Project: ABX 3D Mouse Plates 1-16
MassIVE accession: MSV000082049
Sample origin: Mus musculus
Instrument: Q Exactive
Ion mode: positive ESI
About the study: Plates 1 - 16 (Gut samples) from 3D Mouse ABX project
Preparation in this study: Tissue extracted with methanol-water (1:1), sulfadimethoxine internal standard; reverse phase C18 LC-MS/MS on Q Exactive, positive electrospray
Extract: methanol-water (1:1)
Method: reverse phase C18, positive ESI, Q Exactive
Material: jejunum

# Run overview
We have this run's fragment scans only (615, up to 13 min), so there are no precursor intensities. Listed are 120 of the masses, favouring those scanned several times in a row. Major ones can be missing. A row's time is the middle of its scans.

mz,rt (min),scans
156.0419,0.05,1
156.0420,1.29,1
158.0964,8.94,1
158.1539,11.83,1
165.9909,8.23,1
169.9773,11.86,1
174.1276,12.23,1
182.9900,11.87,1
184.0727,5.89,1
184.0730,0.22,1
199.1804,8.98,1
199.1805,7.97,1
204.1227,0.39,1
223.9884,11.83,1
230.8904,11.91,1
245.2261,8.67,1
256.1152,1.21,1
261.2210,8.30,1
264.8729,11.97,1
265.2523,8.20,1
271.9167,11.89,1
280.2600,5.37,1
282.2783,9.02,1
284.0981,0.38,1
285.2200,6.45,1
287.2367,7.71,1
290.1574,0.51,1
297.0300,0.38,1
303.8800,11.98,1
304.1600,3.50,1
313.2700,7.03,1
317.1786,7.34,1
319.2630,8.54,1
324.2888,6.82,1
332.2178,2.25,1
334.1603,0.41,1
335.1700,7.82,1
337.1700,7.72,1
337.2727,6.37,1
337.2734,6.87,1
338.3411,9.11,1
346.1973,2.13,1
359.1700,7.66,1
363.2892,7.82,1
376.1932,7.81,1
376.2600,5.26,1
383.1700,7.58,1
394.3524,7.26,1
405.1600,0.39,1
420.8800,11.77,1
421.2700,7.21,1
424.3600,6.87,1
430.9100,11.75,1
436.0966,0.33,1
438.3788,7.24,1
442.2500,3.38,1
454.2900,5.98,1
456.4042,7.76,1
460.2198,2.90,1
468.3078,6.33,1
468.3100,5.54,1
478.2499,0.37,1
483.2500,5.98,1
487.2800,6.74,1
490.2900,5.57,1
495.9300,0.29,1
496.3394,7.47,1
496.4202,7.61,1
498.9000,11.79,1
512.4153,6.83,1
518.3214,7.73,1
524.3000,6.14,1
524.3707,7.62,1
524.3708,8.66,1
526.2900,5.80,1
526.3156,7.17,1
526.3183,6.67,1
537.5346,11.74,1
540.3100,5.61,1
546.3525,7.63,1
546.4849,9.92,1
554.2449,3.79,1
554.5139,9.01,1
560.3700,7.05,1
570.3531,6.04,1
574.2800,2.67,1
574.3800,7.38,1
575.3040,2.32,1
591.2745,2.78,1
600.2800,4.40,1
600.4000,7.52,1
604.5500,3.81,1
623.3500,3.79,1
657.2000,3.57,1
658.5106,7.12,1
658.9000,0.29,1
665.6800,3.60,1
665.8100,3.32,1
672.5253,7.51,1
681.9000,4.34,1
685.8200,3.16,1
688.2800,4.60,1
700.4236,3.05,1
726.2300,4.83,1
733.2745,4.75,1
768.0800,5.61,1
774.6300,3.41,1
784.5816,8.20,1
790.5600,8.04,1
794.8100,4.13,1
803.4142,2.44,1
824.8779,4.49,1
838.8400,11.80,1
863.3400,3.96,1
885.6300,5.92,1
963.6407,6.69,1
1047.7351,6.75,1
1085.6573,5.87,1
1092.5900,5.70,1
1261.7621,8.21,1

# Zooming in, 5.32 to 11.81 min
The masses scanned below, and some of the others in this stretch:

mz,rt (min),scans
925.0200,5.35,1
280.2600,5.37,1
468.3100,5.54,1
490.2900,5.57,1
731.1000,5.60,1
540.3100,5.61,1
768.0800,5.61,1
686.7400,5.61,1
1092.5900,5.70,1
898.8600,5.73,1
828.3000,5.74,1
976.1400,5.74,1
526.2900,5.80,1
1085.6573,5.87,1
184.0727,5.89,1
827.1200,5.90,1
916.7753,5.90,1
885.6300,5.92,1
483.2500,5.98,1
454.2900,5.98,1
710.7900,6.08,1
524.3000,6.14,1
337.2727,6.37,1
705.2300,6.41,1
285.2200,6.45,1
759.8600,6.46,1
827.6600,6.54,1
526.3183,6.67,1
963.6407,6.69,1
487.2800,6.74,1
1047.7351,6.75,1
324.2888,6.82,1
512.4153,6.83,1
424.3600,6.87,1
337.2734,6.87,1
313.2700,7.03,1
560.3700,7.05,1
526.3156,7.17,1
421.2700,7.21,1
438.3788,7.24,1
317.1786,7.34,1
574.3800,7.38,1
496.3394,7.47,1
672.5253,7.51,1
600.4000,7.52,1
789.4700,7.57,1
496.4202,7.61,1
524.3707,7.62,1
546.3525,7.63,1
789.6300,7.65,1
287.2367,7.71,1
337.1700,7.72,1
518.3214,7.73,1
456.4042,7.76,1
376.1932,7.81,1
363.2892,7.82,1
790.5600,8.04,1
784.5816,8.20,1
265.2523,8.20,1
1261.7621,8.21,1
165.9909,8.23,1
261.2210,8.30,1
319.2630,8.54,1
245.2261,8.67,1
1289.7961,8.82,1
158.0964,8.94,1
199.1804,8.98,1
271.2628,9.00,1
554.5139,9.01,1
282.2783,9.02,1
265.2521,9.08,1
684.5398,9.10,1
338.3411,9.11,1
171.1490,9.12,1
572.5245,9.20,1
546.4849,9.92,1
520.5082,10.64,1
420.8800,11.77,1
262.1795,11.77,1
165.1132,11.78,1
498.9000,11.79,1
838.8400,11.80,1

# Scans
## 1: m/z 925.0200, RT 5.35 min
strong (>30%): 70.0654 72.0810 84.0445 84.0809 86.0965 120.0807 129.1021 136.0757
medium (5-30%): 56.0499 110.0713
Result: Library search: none. Formula: undetermined. Fragments with one fitting formula: 136.0757 C8H10NO+, 129.1021 C6H13N2O+, 120.0807 C8H10N+, 110.0713 C5H8N3+, 86.0965 C5H12N+, 84.0809 C5H10N+, 84.0445 C4H6NO+, 72.0810 C4H10N+, 70.0654 C4H8N+, 56.0499 C3H6N+. Often a marker: 136.0757 (tyrosine immonium), 120.0807 (phenylalanine immonium), 110.0713 (histidine immonium); isomers are possible.

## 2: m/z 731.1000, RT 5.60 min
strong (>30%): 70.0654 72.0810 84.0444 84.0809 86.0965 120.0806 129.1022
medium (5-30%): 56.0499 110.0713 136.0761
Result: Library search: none. Formula: undetermined. Fragments with one fitting formula: 136.0761 C8H10NO+, 129.1022 C6H13N2O+, 120.0806 C8H10N+, 110.0713 C5H8N3+, 86.0965 C5H12N+, 84.0809 C5H10N+, 84.0444 C4H6NO+, 72.0810 C4H10N+, 70.0654 C4H8N+, 56.0499 C3H6N+. Often a marker: 136.0761 (tyrosine immonium), 120.0806 (phenylalanine immonium), 110.0713 (histidine immonium); isomers are possible.

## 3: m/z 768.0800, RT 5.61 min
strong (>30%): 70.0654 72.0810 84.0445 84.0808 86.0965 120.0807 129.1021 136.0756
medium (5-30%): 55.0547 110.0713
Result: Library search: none. Formula: undetermined. Fragments with one fitting formula: 136.0756 C8H10NO+, 129.1021 C6H13N2O+, 120.0807 C8H10N+, 110.0713 C5H8N3+, 86.0965 C5H12N+, 84.0808 C5H10N+, 84.0445 C4H6NO+, 72.0810 C4H10N+, 70.0654 C4H8N+, 55.0547 C4H7+. Often a marker: 136.0756 (tyrosine immonium), 120.0807 (phenylalanine immonium), 110.0713 (histidine immonium); isomers are possible.

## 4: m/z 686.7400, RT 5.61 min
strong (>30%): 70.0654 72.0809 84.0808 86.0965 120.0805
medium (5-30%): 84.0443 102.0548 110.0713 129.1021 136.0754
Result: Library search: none. Formula: undetermined. Fragments with one fitting formula: 129.1021 C6H13N2O+, 120.0805 C8H10N+, 110.0713 C5H8N3+, 102.0548 C4H8NO2+, 86.0965 C5H12N+, 84.0808 C5H10N+, 84.0443 C4H6NO+, 72.0809 C4H10N+, 70.0654 C4H8N+. Often a marker: 120.0805 (phenylalanine immonium), 110.0713 (histidine immonium), 86.0965 (leucine or isoleucine immonium); isomers are possible.

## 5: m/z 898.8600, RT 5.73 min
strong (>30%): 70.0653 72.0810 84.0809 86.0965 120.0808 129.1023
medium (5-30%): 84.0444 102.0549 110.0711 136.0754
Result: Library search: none. Formula: undetermined. Fragments with one fitting formula: 129.1023 C6H13N2O+, 120.0808 C8H10N+, 110.0711 C5H8N3+, 102.0549 C4H8NO2+, 86.0965 C5H12N+, 84.0809 C5H10N+, 84.0444 C4H6NO+, 72.0810 C4H10N+, 70.0653 C4H8N+. Often a marker: 120.0808 (phenylalanine immonium), 110.0711 (histidine immonium), 86.0965 (leucine or isoleucine immonium); isomers are possible.

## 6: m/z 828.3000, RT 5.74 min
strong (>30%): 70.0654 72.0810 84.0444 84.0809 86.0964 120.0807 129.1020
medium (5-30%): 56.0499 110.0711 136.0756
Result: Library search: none. Formula: undetermined. Fragments with one fitting formula: 136.0756 C8H10NO+, 120.0807 C8H10N+, 110.0711 C5H8N3+, 86.0964 C5H12N+, 84.0809 C5H10N+, 84.0444 C4H6NO+, 72.0810 C4H10N+, 70.0654 C4H8N+, 56.0499 C3H6N+. Often a marker: 136.0756 (tyrosine immonium), 120.0807 (phenylalanine immonium), 110.0711 (histidine immonium); isomers are possible.

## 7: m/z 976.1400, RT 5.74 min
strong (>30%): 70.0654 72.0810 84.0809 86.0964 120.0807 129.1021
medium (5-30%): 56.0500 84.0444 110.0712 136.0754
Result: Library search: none. Formula: undetermined. Fragments with one fitting formula: 129.1021 C6H13N2O+, 120.0807 C8H10N+, 110.0712 C5H8N3+, 86.0964 C5H12N+, 84.0809 C5H10N+, 84.0444 C4H6NO+, 72.0810 C4H10N+, 70.0654 C4H8N+, 56.0500 C3H6N+. Often a marker: 120.0807 (phenylalanine immonium), 110.0712 (histidine immonium), 86.0964 (leucine or isoleucine immonium); isomers are possible.

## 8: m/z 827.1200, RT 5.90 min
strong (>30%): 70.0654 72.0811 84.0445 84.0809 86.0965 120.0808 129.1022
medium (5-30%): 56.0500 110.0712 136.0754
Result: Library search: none. Formula: undetermined. Fragments with one fitting formula: 129.1022 C6H13N2O+, 120.0808 C8H10N+, 110.0712 C5H8N3+, 86.0965 C5H12N+, 84.0809 C5H10N+, 84.0445 C4H6NO+, 72.0811 C4H10N+, 70.0654 C4H8N+, 56.0500 C3H6N+. Often a marker: 120.0808 (phenylalanine immonium), 110.0712 (histidine immonium), 86.0965 (leucine or isoleucine immonium); isomers are possible.

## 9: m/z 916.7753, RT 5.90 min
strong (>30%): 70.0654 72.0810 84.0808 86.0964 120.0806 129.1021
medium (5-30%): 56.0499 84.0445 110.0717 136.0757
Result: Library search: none. Formula: undetermined. Fragments with one fitting formula: 136.0757 C8H10NO+, 129.1021 C6H13N2O+, 120.0806 C8H10N+, 86.0964 C5H12N+, 84.0808 C5H10N+, 84.0445 C4H6NO+, 72.0810 C4H10N+, 70.0654 C4H8N+, 56.0499 C3H6N+. Often a marker: 136.0757 (tyrosine immonium), 120.0806 (phenylalanine immonium), 86.0964 (leucine or isoleucine immonium); isomers are possible.

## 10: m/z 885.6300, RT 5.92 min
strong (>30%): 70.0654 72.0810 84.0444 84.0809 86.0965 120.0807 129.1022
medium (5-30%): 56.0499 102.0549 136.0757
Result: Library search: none. Formula: undetermined. Fragments with one fitting formula: 136.0757 C8H10NO+, 129.1022 C6H13N2O+, 120.0807 C8H10N+, 102.0549 C4H8NO2+, 86.0965 C5H12N+, 84.0809 C5H10N+, 84.0444 C4H6NO+, 72.0810 C4H10N+, 70.0654 C4H8N+, 56.0499 C3H6N+. Often a marker: 136.0757 (tyrosine immonium), 120.0807 (phenylalanine immonium), 86.0965 (leucine or isoleucine immonium); isomers are possible.

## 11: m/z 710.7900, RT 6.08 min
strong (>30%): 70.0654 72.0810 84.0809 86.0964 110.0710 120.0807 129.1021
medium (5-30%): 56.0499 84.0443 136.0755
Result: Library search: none. Formula: undetermined. Fragments with one fitting formula: 136.0755 C8H10NO+, 129.1021 C6H13N2O+, 120.0807 C8H10N+, 110.0710 C5H8N3+, 86.0964 C5H12N+, 84.0809 C5H10N+, 84.0443 C4H6NO+, 72.0810 C4H10N+, 70.0654 C4H8N+, 56.0499 C3H6N+. Often a marker: 136.0755 (tyrosine immonium), 120.0807 (phenylalanine immonium), 110.0710 (histidine immonium); isomers are possible.

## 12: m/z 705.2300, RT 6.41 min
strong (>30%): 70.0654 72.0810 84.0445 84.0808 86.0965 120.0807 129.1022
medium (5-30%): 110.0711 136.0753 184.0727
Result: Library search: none. Ranked ion formulas (unconfirmed): C24H41N4O20+ 0.47. Fragments with one fitting formula: 129.1022 C6H13N2O+, 120.0807 C8H10N+, 110.0711 C5H8N3+, 86.0965 C5H12N+, 84.0808 C5H10N+, 84.0445 C4H6NO+, 72.0810 C4H10N+, 70.0654 C4H8N+. Often a marker: 120.0807 (phenylalanine immonium), 110.0711 (histidine immonium), 84.0808 (lysine or pipecolate immonium); isomers are possible.

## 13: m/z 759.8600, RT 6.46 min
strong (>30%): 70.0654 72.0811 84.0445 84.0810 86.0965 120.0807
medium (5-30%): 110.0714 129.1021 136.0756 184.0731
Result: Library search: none. Formula: undetermined. Fragments with one fitting formula: 136.0756 C8H10NO+, 129.1021 C6H13N2O+, 120.0807 C8H10N+, 110.0714 C5H8N3+, 86.0965 C5H12N+, 84.0810 C5H10N+, 84.0445 C4H6NO+, 72.0811 C4H10N+, 70.0654 C4H8N+. Often a marker: 120.0807 (phenylalanine immonium), 110.0714 (histidine immonium), 84.0810 (lysine or pipecolate immonium); isomers are possible.

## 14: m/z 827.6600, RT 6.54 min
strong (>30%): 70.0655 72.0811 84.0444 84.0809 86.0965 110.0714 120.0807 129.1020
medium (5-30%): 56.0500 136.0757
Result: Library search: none. Formula: undetermined. Fragments with one fitting formula: 136.0757 C8H10NO+, 129.1020 C6H13N2O+, 120.0807 C8H10N+, 110.0714 C5H8N3+, 86.0965 C5H12N+, 84.0809 C5H10N+, 84.0444 C4H6NO+, 72.0811 C4H10N+, 70.0655 C4H8N+, 56.0500 C3H6N+. Often a marker: 136.0757 (tyrosine immonium), 120.0807 (phenylalanine immonium), 110.0714 (histidine immonium); isomers are possible.

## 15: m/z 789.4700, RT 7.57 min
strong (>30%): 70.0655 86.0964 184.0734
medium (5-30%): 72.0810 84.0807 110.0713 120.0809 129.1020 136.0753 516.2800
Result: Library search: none. Formula: undetermined. Fragments with one fitting formula: 129.1020 C6H13N2O+, 120.0809 C8H10N+, 110.0713 C5H8N3+, 86.0964 C5H12N+, 84.0807 C5H10N+, 72.0810 C4H10N+, 70.0655 C4H8N+. Often a marker: 110.0713 (histidine immonium), 70.0655 (proline immonium); isomers are possible.

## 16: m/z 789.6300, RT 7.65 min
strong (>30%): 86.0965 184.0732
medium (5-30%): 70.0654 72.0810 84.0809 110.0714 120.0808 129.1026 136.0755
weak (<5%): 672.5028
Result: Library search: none. Formula: undetermined. Fragments with one fitting formula: 136.0755 C8H10NO+, 129.1026 C6H13N2O+, 120.0808 C8H10N+, 110.0714 C5H8N3+, 86.0965 C5H12N+, 84.0809 C5H10N+, 72.0810 C4H10N+, 70.0654 C4H8N+. Often a marker: 110.0714 (histidine immonium), 84.0809 (lysine or pipecolate immonium), 70.0654 (proline immonium); isomers are possible.

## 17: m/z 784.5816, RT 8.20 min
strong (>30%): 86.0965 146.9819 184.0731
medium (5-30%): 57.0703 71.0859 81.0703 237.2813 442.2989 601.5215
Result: Composition C42H84NNaO8P+; not identified further. Likely class: Glycerophospholipids.
Peak formulas, by exact mass:
  601.5215: C39H69O4+
  146.9819: C2H5NaO4P+
  86.0965: C5H12N+
  81.0703: C6H9+
  71.0859: C5H11+
  57.0703: C4H9+

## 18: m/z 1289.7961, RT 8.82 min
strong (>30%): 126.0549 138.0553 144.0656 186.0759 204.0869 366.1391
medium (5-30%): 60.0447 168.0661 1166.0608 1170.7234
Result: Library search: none. Formula: undetermined. Fragments with one fitting formula: 168.0661 C8H10NO3+, 144.0656 C6H10NO3+, 138.0553 C7H8NO2+, 126.0549 C6H8NO2+, 60.0447 C2H6NO+.

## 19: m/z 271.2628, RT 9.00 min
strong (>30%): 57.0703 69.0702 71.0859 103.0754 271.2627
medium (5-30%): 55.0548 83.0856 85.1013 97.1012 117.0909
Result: C17H35O2+; most likely C17H34O2 as [M+H]+. No structure assigned.
Peak formulas, by exact mass:
  271.2627: C17H35O2+ precursor
  117.0909: C6H13O2+
  103.0754: C5H11O2+
  97.1012: C7H13+
  85.1013: C6H13+
  83.0856: C6H11+
  71.0859: C5H11+
  69.0702: C5H9+
  57.0703: C4H9+
  55.0548: C4H7+
Possible structures for C17H34O2 [M+H]+ (probability):
  Methyl hexadecanoate, CCCCCCCCCCCCCCCC(=O)OC: 38%
  something else: 62%

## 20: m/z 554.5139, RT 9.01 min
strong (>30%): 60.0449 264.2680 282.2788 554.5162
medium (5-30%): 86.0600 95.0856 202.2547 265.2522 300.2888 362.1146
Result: Composition C34H68NO4+; not identified further.
Peak formulas, by exact mass:
  554.5162: C34H68NO4+ precursor
  300.2888: C18H38NO2+
  282.2788: C18H36NO+
  265.2522: C18H33O+
  264.2680: C18H34N+
  95.0856: C7H11+
  86.0600: C4H8NO+
  60.0449: C2H6NO+

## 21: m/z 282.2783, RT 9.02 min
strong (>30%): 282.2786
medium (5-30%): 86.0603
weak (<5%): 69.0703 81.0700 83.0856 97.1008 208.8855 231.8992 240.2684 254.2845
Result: Composition C18H36NO+; not identified further.
Peak formulas, by exact mass:
  282.2786: C18H36NO+ precursor
  254.2845: C17H36N+
  240.2684: C16H34N+
  97.1008: C7H13+
  86.0603: C4H8NO+
  83.0856: C6H11+
  81.0700: C6H9+
  69.0703: C5H9+

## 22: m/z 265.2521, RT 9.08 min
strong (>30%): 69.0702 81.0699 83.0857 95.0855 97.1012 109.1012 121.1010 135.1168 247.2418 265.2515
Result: Composition C18H33O+; not identified further. Likely class: Fatty Acyls.
Peak formulas, by exact mass:
  265.2515: C18H33O+ precursor
  247.2418: C18H31+
  135.1168: C10H15+
  121.1010: C9H13+
  109.1012: C8H13+
  97.1012: C7H13+
  95.0855: C7H11+
  83.0857: C6H11+
  81.0699: C6H9+
  69.0702: C5H9+

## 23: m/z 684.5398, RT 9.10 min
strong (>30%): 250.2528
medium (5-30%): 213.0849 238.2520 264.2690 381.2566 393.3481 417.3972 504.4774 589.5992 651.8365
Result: C39H74NO8+; most likely C39H73NO8 as [M+H]+. No structure assigned. Likely class: Sphingolipids.
Peak formulas, by exact mass:
  504.4774: C33H62NO2+
  264.2690: C18H34N+
  250.2528: C17H32N+
  238.2520: C16H32N+

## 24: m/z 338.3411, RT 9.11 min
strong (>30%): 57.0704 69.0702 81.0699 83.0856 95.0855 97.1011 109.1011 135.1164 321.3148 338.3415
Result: C22H43NO, seen as [M+H]+: FA 22:1 amide.
Peak formulas, by exact mass:
  338.3415: C22H44NO+ precursor
  321.3148: C22H41O+
  135.1164: C10H15+
  109.1011: C8H13+
  97.1011: C7H13+
  95.0855: C7H11+
  83.0856: C6H11+
  81.0699: C6H9+
  69.0702: C5H9+
  57.0704: C4H9+

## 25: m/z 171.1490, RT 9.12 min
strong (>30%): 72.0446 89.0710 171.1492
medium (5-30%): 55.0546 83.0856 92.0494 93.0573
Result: C9H19N2O+; most likely C9H18N2O as [M+H]+. No structure assigned.
Peak formulas, by exact mass:
  171.1492: C9H19N2O+ precursor
  92.0494: C6H6N+
  89.0710: C3H9N2O+
  83.0856: C6H11+
  72.0446: C3H6NO+
  55.0546: C4H7+
Possible structures for C9H18N2O [M+H]+ (probability):
  3-Cyclohexyl-1,1-dimethylurea, CN(C)C(=O)NC1CCCCC1: 28%
  something else: 72%

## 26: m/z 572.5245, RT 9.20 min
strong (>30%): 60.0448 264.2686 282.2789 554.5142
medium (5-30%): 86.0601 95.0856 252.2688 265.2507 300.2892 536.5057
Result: C34H70NO5+; most likely C34H69NO5 as [M+H]+. No structure assigned. Likely class: Sphingolipids.
Peak formulas, by exact mass:
  554.5142: C34H68NO4+
  536.5057: C34H66NO3+
  300.2892: C18H38NO2+
  282.2789: C18H36NO+
  264.2686: C18H34N+
  252.2688: C17H34N+
  95.0856: C7H11+
  86.0601: C4H8NO+
  60.0448: C2H6NO+

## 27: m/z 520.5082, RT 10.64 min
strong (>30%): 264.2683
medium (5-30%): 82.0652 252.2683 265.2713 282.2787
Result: Cer 18:1;O2/16:0, C34H67NO3, [M+H-H2O]+; ceramide by its class-specific fragments. Double-bond positions are not determined.
Peak formulas, by exact mass:
  282.2787: C18H36NO+
  264.2683: C18H34N+
  252.2683: C17H34N+
  82.0652: C5H8N+

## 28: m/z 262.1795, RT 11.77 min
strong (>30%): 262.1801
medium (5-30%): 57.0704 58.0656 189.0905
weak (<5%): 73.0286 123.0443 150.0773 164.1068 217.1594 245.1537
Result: Composition C16H24NO2+; not identified further.
Peak formulas, by exact mass:
  262.1801: C16H24NO2+ precursor
  245.1537: C16H21O2+
  217.1594: C15H21O+
  189.0905: C12H13O2+
  164.1068: C10H14NO+
  123.0443: C7H7O2+
  73.0286: C3H5O2+
  58.0656: C3H8N+
  57.0704: C4H9+

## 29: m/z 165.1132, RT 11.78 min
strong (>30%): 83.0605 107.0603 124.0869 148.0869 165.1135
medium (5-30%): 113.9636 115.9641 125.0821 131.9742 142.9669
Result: Composition C8H13N4+; not identified further.
Peak formulas, by exact mass:
  165.1135: C8H13N4+ precursor
  148.0869: C8H10N3+
  125.0821: C5H9N4+
  124.0869: C6H10N3+
  107.0603: C6H7N2+
  83.0605: C4H7N2+

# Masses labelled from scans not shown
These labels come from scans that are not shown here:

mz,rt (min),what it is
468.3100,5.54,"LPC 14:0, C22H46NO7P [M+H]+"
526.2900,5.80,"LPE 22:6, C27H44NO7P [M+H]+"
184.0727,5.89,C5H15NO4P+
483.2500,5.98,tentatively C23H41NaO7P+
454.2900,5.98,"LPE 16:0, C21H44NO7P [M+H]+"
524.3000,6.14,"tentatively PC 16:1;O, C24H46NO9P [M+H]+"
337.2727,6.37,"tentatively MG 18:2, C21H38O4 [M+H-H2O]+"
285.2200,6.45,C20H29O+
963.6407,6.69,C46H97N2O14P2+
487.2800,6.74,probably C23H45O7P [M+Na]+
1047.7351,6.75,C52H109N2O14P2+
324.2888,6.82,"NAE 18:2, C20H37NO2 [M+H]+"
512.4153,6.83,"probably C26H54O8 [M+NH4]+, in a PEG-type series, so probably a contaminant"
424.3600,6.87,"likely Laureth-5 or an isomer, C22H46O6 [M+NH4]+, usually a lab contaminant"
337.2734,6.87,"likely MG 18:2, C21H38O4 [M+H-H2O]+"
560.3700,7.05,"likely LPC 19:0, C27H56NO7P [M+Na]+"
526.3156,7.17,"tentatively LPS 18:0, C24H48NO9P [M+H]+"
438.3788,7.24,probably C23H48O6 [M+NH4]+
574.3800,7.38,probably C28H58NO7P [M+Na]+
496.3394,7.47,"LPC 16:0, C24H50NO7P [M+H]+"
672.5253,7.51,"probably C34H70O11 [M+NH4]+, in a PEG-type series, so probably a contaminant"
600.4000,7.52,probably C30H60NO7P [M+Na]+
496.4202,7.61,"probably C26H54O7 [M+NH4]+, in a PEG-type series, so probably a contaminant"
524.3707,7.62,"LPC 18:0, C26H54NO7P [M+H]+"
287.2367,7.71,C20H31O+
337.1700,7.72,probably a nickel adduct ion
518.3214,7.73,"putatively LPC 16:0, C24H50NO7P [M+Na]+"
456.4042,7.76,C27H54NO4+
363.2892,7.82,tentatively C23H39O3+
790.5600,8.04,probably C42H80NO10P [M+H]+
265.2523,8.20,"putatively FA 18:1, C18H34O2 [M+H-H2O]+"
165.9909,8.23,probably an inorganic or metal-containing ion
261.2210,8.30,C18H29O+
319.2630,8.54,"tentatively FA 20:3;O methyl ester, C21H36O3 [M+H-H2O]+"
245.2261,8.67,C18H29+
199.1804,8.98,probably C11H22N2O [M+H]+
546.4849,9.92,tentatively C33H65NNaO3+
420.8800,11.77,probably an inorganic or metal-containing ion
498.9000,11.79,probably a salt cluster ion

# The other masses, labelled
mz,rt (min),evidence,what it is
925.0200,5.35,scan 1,no label
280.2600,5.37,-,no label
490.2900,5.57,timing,probably [M+Na]+ of the molecule that gives 468.3100 (LPC 14:0)
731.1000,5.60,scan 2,no label
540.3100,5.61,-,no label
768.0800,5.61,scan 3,no label
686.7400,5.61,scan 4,no label
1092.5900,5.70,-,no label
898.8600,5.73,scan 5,no label
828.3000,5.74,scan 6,no label
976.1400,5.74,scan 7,no label
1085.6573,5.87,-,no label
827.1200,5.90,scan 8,no label
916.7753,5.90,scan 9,no label
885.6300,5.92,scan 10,no label
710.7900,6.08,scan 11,no label
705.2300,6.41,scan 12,no label
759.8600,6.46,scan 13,no label
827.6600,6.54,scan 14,no label
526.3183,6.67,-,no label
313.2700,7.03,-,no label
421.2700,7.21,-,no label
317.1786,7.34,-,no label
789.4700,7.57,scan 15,no label
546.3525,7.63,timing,probably [M+Na]+ of the molecule that gives 524.3707 (LPC 18:0)
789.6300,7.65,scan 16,no label
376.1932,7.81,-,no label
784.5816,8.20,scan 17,C42H84NNaO8P+
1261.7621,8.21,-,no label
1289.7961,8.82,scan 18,no label
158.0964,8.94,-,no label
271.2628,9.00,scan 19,probably C17H34O2 [M+H]+
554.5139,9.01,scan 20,C34H68NO4+
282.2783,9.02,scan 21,C18H36NO+
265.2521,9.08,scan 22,C18H33O+
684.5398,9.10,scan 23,probably C39H73NO8 [M+H]+
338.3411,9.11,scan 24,"putatively FA 22:1 amide, C22H43NO [M+H]+, usually a lab contaminant"
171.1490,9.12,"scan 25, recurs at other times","probably C9H18N2O [M+H]+ (perhaps background, or a peak's tail)"
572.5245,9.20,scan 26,probably C34H69NO5 [M+H]+
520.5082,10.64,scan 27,"Cer 18:1;O2/16:0, C34H67NO3 [M+H-H2O]+"
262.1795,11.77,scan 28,C16H24NO2+
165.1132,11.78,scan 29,C8H13N4+
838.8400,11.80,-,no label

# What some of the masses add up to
- At 5.54 min, 2 masses probably come from one molecule, LPC 14:0 (C22H46NO7P): 468.3100 [M+H]+ and 490.2900 [M+Na]+.
- At 7.62 min, 2 masses probably come from one molecule, LPC 18:0 (C26H54NO7P): 524.3707 [M+H]+ and 546.3525 [M+Na]+.